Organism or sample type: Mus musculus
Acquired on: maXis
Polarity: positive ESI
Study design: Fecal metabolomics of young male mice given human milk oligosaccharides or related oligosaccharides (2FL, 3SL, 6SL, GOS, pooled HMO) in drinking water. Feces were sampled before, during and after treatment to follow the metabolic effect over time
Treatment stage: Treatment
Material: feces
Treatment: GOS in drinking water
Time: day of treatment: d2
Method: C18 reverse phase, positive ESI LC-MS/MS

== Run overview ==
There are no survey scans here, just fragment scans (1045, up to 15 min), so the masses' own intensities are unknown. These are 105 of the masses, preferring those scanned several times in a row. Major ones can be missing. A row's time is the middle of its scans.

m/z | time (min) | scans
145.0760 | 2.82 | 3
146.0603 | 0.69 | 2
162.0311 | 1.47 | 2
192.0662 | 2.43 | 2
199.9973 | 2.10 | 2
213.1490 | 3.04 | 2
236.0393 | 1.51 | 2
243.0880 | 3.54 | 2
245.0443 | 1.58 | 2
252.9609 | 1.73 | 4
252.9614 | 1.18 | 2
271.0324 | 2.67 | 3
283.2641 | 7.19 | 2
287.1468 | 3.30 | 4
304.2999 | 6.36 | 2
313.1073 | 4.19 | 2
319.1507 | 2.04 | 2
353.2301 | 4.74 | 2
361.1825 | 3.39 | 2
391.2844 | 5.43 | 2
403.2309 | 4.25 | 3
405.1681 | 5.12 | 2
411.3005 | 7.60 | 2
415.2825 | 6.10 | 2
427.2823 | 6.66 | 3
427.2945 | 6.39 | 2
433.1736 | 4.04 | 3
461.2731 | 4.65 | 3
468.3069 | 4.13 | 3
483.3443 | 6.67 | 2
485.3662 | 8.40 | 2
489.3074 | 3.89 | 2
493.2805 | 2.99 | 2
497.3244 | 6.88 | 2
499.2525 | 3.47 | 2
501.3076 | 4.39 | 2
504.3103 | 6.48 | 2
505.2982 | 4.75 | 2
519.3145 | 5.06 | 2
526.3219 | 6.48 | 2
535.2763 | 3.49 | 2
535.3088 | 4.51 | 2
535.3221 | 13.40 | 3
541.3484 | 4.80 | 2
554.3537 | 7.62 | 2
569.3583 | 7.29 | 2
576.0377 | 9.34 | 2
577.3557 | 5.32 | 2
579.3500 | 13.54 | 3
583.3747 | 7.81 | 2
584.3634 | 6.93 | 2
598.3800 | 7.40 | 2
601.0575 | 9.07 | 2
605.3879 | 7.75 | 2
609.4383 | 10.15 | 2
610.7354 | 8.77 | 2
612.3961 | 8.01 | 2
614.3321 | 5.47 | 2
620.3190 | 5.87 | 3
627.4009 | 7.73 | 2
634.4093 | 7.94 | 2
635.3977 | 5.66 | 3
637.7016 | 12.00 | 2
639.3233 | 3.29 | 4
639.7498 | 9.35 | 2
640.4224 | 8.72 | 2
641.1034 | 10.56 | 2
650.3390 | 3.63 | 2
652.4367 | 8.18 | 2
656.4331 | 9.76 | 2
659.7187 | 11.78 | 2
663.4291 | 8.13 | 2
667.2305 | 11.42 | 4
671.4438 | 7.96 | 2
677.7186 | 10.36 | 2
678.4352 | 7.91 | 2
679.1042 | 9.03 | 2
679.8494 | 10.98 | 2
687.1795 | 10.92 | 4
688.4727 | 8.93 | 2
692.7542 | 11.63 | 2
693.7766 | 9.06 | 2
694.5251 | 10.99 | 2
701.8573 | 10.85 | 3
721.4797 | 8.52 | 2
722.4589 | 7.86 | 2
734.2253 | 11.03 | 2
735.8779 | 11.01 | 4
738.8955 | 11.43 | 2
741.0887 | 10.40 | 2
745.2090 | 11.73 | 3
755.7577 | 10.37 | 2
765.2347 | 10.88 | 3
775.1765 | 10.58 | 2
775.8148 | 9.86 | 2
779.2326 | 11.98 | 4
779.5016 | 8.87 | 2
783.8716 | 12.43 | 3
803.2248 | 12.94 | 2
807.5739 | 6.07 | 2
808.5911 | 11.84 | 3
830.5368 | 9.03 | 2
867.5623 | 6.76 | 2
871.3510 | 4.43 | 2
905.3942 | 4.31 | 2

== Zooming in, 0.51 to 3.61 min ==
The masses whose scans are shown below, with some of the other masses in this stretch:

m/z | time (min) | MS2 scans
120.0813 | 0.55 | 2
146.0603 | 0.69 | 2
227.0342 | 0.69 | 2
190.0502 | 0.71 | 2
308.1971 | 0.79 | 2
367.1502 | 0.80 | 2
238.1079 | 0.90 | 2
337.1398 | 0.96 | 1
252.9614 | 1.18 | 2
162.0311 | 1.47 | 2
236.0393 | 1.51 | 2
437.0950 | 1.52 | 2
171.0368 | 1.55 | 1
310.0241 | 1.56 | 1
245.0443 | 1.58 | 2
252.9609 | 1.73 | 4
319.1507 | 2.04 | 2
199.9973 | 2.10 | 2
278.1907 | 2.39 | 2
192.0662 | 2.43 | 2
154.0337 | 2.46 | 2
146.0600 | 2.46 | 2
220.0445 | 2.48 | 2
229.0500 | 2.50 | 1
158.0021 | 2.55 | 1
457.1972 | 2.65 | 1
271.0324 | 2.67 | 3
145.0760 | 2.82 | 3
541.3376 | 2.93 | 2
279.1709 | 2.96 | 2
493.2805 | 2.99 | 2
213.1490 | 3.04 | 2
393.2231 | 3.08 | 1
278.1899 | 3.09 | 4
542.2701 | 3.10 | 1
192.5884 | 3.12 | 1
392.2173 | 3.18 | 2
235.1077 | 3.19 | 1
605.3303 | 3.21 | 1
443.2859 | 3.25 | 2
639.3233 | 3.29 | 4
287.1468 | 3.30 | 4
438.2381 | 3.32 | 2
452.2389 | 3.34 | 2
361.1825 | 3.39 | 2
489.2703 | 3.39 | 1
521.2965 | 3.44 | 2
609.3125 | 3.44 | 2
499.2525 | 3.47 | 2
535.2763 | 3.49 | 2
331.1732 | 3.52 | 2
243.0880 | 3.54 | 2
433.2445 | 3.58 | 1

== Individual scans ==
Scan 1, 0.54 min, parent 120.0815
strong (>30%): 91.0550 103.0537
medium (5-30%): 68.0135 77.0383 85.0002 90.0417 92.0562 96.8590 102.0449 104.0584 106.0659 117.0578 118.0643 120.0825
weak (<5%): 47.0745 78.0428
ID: The ion is C8H10N+. Estimated probability 1.00.
Peak formulas, by exact mass:
- 77.0383 C6H5+ loss of C2H5N
- 91.0550 C7H7+ loss of CH3N
- 103.0537 C8H7+ loss of NH3
- 106.0659 C7H8N+ loss of CH2

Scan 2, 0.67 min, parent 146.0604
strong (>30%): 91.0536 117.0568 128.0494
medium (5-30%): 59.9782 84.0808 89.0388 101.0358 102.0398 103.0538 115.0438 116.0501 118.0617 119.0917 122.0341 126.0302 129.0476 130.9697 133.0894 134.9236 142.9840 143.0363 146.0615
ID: The ion is C9H8NO+. Estimated probability 1.00.
Peak formulas, by exact mass:
- 89.0388 C7H5+ loss of C2H3NO
- 91.0536 C7H7+ loss of C2HNO
- 103.0538 C8H7+ loss of HNCO
- 116.0501 C8H6N+ loss of CH2O
- 128.0494 C9H6N+ loss of H2O

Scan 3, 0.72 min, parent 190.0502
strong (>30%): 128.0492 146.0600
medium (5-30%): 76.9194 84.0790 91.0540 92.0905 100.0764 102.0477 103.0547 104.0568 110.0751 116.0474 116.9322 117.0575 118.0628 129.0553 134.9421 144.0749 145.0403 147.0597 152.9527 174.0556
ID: The ion is C10H8NO3+. Estimated probability 1.00.
Peak formulas, by exact mass:
- 91.0540 C7H7+ loss of C3HNO3
- 103.0547 C8H7+ loss of C2HNO3
- 128.0492 C9H6N+ loss of CH2O3
- 146.0600 C9H8NO+ loss of CO2
Possible structures (probability):
- 23% 2-hydroxyquinolin-1-ium-1-carboxylic acid, O=C(O)[n+]1c(O)ccc2ccccc21 as [M+H]+
- 13% quinolin-8-yl hydrogen carbonate, O=C(O)Oc1cccc2cccnc12 as [M+H]+
- 10% 1-oxoisoquinoline-2-carboxylic acid, O=C(O)n1ccc2ccccc2c1=O as [M+H]+
- 7% 4-oxoquinoline-1-carboxylic acid, O=C(O)n1ccc(=O)c2ccccc21 as [M+H]+
- 47% none of these

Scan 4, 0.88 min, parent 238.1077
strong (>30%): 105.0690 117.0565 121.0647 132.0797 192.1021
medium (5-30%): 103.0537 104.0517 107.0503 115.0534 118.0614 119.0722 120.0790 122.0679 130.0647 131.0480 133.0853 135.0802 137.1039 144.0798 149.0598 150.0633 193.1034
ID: Tentatively 2-[(2-methoxyacetyl)amino]-3-phenylpropanoic acid, COCC(=O)NC(Cc1ccccc1)C(=O)O or a related isomer (C12H15NO4, [M+H]+). Estimated probability 0.50. Class: Carboxylic acids and derivatives.
Peak formulas, by exact mass:
- 103.0537 C8H7+
- 105.0690 C8H9+
- 107.0503 C7H7O+
- 115.0534 C9H7+
- 121.0647 C8H9O+
- 130.0647 C9H8N+
- 131.0480 C9H7O+
- 132.0797 C9H10N+
- 135.0802 C9H11O+
- 144.0798 C10H10N+ loss of C2H6O4
- 149.0598 C9H9O2+ loss of C3H7NO2
- 192.1021 C11H14NO2+ loss of CH2O2
Possible structures for C12H15NO4 [M+H]+ (probability):
- 33% 2-[(2-methoxyacetyl)amino]-3-phenylpropanoic acid, COCC(=O)NC(Cc1ccccc1)C(=O)O
- 5% N-lactoyl-phenylalanine, CC(O)C(=O)NC(Cc1ccccc1)C(=O)O
- 62% none of these

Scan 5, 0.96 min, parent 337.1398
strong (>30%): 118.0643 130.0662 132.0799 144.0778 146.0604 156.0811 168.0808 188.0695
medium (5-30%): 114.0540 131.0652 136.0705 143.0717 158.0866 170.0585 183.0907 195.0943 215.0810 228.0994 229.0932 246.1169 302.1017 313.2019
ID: Ion C16H21N2O6+, likely [M+H]+ of C16H20N2O6; structure open. Estimated probability 0.93.
Peak formulas, by exact mass:
- 114.0540 C5H8NO2+
- 118.0643 C8H8N+
- 130.0662 C9H8N+
- 132.0799 C9H10N+
- 146.0604 C9H8NO+
- 156.0811 C11H10N+
- 168.0808 C12H10N+
- 183.0907 C12H11N2+
- 188.0695 C11H10NO2+
- 215.0810 C12H11N2O2+
- 302.1017 C16H16NO5+ loss of H2O + NH3
Possible structures for C16H20N2O6 [M+H]+ (probability):
- 11% NC(Cc1cn(C2OCC(O)C(O)C2O)c2ccccc12)C(=O)O
- 9% NC(Cc1cn(C2OC(CO)C(O)C2O)c2ccccc12)C(=O)O (in silico)
- 8% O=C(O)C1Cc2c([nH]c3ccccc23)C(C(O)C(O)C(O)CO)N1
- 7% NC(Cc1c(C2OCC(O)C(O)C2O)[nH]c2ccccc12)C(=O)O
- 65% none of these

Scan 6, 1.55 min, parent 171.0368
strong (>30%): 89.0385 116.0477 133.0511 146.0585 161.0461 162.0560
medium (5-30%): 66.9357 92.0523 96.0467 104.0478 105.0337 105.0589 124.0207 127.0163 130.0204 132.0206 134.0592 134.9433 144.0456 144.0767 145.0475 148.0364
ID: Unassigned.

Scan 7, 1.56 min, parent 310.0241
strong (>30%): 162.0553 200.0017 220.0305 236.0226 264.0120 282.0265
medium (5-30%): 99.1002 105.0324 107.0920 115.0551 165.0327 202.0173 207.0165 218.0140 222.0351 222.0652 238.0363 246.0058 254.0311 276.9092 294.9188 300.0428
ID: Best ion formula, uncertain: C12H9ClN3O5+. A better scan would help confirm this.

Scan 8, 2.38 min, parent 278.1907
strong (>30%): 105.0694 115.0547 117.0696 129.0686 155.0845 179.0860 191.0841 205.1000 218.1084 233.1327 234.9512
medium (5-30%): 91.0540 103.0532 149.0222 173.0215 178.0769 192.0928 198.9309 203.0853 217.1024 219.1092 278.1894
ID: The ion is C20H24N+. Estimated probability 1.00. Class: Dibenzocycloheptenes.
Peak formulas, by exact mass:
- 91.0540 C7H7+
- 103.0532 C8H7+
- 105.0694 C8H9+
- 115.0547 C9H7+
- 117.0696 C9H9+
- 129.0686 C10H9+
- 155.0845 C12H11+
- 179.0860 C14H11+ loss of C6H13N
- 191.0841 C15H11+ loss of C5H13N
- 205.1000 C16H13+ loss of C4H11N
- 233.1327 C18H17+ loss of C2H7N
- 278.1894 C20H24N+ (precursor)

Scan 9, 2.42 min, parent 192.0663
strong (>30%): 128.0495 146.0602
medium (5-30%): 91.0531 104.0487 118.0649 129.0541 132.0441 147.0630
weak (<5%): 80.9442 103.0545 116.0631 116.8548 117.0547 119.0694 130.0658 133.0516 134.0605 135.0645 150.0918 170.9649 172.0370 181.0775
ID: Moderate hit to (2-oxo-2,3-dihydro-1H-indol-3-yl)acetic acid, O=C(O)CC1C(O)=Nc2ccccc21; C10H9NO3 as [M+H]+. The formula is firmer than the structure. The spectrum does not separate it from 2-oxo-1,2,3,4-tetrahydroquinoline-4-carboxylic acid (O=C1CC(C(=O)O)c2ccccc2N1). Compound class: Indoles and derivatives.
Peak formulas, by exact mass:
- 91.0531 C7H7+
- 104.0487 C7H6N+ loss of C3H4O3
- 118.0649 C8H8N+ loss of C2H2O3
- 128.0495 C9H6N+ loss of CH2O2 + H2O
- 132.0441 C8H6NO+ loss of C2H4O2
- 146.0602 C9H8NO+ loss of CH2O2

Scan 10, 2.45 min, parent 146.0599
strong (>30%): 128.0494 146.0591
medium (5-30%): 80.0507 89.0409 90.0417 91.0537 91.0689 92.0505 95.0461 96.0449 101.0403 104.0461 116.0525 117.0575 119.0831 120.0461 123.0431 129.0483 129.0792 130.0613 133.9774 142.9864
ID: The ion is C9H8NO+. Estimated probability 1.00.
Peak formulas, by exact mass:
- 80.0507 C5H6N+ loss of C4H2O
- 91.0537 C7H7+ loss of C2HNO
- 92.0505 C6H6N+ loss of C3H2O
- 96.0449 C5H6NO+ loss of C4H2
- 128.0494 C9H6N+ loss of H2O
- 146.0591 C9H8NO+ (precursor)

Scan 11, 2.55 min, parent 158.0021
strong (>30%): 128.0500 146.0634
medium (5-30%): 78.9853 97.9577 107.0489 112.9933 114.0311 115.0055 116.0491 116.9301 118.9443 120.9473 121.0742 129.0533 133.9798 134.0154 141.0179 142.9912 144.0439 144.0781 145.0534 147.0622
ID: Unknown.

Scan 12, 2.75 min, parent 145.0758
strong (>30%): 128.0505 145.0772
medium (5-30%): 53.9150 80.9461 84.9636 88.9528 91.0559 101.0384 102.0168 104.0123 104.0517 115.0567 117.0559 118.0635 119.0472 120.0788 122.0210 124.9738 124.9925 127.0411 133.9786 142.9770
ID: Ion C9H9N2+, likely [M+H]+ of C9H8N2; structure open. Estimated probability 1.00.
Peak formulas, by exact mass:
- 101.0384 C8H5+ loss of CH4N2
- 128.0505 C9H6N+ loss of NH3
- 145.0772 C9H9N2+ (precursor)
Possible structures for C9H8N2 [M+H]+ (probability):
- 10% 6-aminoquinoline, Nc1ccc2ncccc2c1
- 8% 3-Aminoquinoline, Nc1cnc2ccccc2c1
- 7% 1H-quinolin-6-amine, Nc1ccc2c(c1)C=C=CN2
- 75% none of these

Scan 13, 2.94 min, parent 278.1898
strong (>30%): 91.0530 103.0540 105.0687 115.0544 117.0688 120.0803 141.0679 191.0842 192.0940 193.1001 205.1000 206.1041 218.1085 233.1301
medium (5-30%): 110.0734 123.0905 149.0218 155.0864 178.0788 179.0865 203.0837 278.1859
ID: The ion is C20H24N+. Estimated probability 1.00. Class: Dibenzocycloheptenes.
Peak formulas, by exact mass:
- 91.0530 C7H7+
- 103.0540 C8H7+
- 105.0687 C8H9+
- 115.0544 C9H7+
- 117.0688 C9H9+
- 120.0803 C8H10N+
- 155.0864 C12H11+
- 179.0865 C14H11+ loss of C6H13N
- 191.0842 C15H11+ loss of C5H13N
- 193.1001 C15H13+ loss of C5H11N
- 205.1000 C16H13+ loss of C4H11N

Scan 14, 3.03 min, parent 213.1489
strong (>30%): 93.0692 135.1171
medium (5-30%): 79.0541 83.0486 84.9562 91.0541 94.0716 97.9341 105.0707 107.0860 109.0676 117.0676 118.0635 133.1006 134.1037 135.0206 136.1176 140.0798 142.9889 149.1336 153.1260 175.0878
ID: The ion is C12H21O3+. Estimated probability 1.00.
Peak formulas, by exact mass:
- 79.0541 C6H7+
- 83.0486 C5H7O+
- 91.0541 C7H7+
- 93.0692 C7H9+
- 105.0707 C8H9+
- 107.0860 C8H11+
- 133.1006 C10H13+
- 135.1171 C10H15+ loss of C2H6O3
- 149.1336 C11H17+ loss of CH2O2 + H2O
Possible structures for C12H20O3 [M+H]+ (probability):
- 18% Dihydrojasmonic Acid, CCCCCC1C(=O)CCC1CC(=O)O
- 82% none of these

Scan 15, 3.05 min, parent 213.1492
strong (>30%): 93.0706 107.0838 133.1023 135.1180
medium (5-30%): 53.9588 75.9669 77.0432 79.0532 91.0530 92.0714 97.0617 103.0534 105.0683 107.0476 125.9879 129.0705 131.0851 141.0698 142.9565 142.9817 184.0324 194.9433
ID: The ion is C12H21O3+. Estimated probability 0.93.
Peak formulas, by exact mass:
- 79.0532 C6H7+
- 91.0530 C7H7+
- 93.0706 C7H9+
- 103.0534 C8H7+
- 129.0705 C10H9+
- 131.0851 C10H11+
- 133.1023 C10H13+
- 135.1180 C10H15+ loss of C2H6O3

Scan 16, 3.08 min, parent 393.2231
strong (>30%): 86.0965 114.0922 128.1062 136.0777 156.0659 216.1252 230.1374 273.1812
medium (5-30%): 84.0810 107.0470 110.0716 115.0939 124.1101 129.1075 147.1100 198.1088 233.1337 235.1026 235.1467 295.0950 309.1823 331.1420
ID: Low-mass fragments fit 114.0922 C6H12NO+, 86.0965 C5H12N+, 84.0810 C5H10N+. Possible markers: 86.0965 (leucine or isoleucine immonium), 84.0810 (lysine or pipecolate immonium).

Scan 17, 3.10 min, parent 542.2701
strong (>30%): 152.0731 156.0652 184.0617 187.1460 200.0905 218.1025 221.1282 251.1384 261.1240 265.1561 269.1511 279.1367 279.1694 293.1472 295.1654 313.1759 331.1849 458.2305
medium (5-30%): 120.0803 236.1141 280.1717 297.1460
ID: Ion C25H40N3O10+, likely [M+H]+ of C25H39N3O10; structure open. Estimated probability 0.92. Class: Carboxylic acids and derivatives.
Peak formulas, by exact mass:
- 120.0803 C8H10N+
- 156.0652 C7H10NO3+
- 184.0617 C8H10NO4+
- 200.0905 C9H14NO4+
- 218.1025 C9H16NO5+
- 221.1282 C12H17N2O2+
- 236.1141 C9H18NO6+
- 251.1384 C13H19N2O3+
- 261.1240 C14H17N2O3+
- 265.1561 C14H21N2O3+
- 269.1511 C13H21N2O4+
- 279.1367 C19H19O2+
- 279.1694 C15H23N2O3+
- 295.1654 C15H23N2O4+
- 313.1759 C15H25N2O5+
- 331.1849 C15H27N2O6+
- 458.2305 C24H32N3O6+
Possible structures for C25H39N3O10 [M+H]+ (probability):
- 18% CC(C)CC(NC(=O)C(NCC(=O)C(O)C(O)C(O)CO)C(C)O)C(=O)NC(Cc1ccccc1)C(=O)O (in silico)
- 3% CCC(C)C(NC(=O)C(NCC(=O)C(O)C(O)C(O)CO)C(C)O)C(=O)NC(Cc1ccccc1)C(=O)O (in silico)
- 79% none of these

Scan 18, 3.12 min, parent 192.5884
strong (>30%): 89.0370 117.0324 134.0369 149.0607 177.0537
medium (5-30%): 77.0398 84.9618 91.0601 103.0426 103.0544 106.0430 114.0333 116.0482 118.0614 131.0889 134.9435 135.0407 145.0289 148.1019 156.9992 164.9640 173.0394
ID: Not annotated.

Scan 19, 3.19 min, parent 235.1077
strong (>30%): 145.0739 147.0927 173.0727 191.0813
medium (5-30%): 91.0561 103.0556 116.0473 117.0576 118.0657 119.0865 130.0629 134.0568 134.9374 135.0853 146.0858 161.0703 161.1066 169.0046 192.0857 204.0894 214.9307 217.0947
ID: Ion C12H15N2O3+, likely [M+H]+ of C12H14N2O3; structure open. Estimated probability 0.92.
Peak formulas, by exact mass:
- 118.0657 C8H8N+
- 119.0865 C9H11+
- 147.0927 C9H11N2+ loss of C3H4O3
- 161.0703 C9H9N2O+ loss of C3H6O2
- 161.1066 C10H13N2+ loss of C2H2O3
- 191.0813 C10H11N2O2+ loss of C2H4O
Possible structures for C12H14N2O3 [M+H]+ (probability):
- 18% 6-methyl-4-morpholin-4-yl-1H-furo[3,4-c]pyridin-3-one, Cc1cc2c(c(N3CCOCC3)n1)C(=O)OC2
- 8% 4-(2-hydroxyethyl)-6,7-dimethyl-1H-quinoxaline-2,3-dione, Cc1cc2[nH]c(=O)c(=O)n(CCO)c2cc1C
- 4% CC1(C)OC(=O)c2c1ccnc2N1CC(O)C1 (in silico)
- 70% none of these

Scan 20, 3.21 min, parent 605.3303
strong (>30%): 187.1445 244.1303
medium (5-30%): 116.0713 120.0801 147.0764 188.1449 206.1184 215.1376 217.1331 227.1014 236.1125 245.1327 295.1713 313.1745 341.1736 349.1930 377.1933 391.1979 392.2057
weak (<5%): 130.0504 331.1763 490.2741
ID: Ion C29H45N6O8+, likely [M+H]+ of C29H44N6O8; structure open. Estimated probability 0.94. Class: Polypeptides.
Peak formulas, by exact mass:
- 116.0713 C5H10NO2+
- 120.0801 C8H10N+
- 130.0504 C5H8NO3+
- 147.0764 C5H11N2O3+
- 187.1445 C9H19N2O2+
- 188.1449 C13H18N+
- 206.1184 C12H16NO2+
- 217.1331 C13H17N2O+
- 227.1014 C10H15N2O4+
- 391.1979 C19H27N4O5+
Possible structures for C29H44N6O8 [M+H]+ (probability):
- 11% CCC(C)C(NC(=O)C(N)C(C)O)C(=O)NC(Cc1ccccc1)C(=O)N1CCCC1C(=O)NC(CCC(N)=O)C(=O)O (in silico)
- 89% none of these

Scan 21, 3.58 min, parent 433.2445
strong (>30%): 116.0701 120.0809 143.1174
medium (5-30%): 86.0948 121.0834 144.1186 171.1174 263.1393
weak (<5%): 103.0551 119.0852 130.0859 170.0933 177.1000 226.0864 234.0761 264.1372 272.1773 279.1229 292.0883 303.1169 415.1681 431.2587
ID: Ion C22H33N4O5+, likely [M+H]+ of C22H32N4O5; structure open. Estimated probability 0.94.
Peak formulas, by exact mass:
- 103.0551 C8H7+
- 116.0701 C5H10NO2+
- 120.0809 C8H10N+
- 130.0859 C6H12NO2+
- 143.1174 C7H15N2O+
- 171.1174 C13H15+
- 263.1393 C14H19N2O3+

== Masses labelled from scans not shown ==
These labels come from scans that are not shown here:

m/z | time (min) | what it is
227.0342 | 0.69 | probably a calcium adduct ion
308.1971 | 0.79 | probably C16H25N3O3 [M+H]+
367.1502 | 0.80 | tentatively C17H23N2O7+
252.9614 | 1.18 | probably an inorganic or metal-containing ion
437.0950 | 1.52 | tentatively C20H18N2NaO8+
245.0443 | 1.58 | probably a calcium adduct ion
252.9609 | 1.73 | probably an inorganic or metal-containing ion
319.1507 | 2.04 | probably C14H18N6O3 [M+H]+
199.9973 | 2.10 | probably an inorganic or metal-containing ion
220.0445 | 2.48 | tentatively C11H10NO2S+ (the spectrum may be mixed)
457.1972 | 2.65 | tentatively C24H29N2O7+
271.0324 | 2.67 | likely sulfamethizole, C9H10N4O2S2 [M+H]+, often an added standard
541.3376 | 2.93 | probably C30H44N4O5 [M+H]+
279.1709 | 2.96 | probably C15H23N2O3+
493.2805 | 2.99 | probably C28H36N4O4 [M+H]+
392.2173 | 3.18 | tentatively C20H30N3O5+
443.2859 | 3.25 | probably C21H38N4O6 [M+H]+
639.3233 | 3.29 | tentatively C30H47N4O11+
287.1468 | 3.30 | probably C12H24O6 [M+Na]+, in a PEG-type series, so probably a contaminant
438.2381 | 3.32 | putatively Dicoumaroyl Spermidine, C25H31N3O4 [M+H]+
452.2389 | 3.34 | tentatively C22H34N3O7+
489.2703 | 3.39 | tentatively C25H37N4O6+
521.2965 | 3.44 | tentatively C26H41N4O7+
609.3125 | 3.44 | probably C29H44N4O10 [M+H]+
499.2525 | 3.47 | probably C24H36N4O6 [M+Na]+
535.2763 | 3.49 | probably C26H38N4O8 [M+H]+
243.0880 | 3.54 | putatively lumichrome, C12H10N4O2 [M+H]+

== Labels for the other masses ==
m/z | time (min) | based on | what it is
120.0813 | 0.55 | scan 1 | C8H10N+
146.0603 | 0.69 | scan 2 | C9H8NO+
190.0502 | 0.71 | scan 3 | C10H8NO3+
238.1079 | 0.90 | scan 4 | tentatively 2-[(2-methoxyacetyl)amino]-3-phenylpropanoic acid or an isomer, C12H15NO4 [M+H]+
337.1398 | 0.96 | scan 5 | probably C16H20N2O6 [M+H]+
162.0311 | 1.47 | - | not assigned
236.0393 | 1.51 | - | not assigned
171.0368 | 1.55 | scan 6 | not assigned
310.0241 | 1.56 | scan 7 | tentatively C12H9ClN3O5+
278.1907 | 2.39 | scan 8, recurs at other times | C20H24N+ (perhaps background, or a peak's tail)
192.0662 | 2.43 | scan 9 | tentatively (2-oxo-2,3-dihydro-1H-indol-3-yl)acetic acid or an isomer, C10H9NO3 [M+H]+
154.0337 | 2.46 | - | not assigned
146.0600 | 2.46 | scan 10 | C9H8NO+
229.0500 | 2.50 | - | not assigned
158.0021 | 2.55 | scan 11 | not assigned
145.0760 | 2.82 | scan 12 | probably C9H8N2 [M+H]+
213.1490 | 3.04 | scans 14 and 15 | C12H21O3+
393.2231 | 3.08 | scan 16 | not assigned
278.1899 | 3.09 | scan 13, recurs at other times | C20H24N+ (perhaps background, or a peak's tail)
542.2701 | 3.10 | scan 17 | probably C25H39N3O10 [M+H]+
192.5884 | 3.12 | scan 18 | not assigned
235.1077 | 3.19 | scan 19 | probably C12H14N2O3 [M+H]+
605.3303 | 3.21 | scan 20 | probably C29H44N6O8 [M+H]+
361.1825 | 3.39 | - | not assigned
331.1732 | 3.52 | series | probably a PEG-type polymer or detergent, one of a series with steps of C2H4O
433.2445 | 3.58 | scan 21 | probably C22H32N4O5 [M+H]+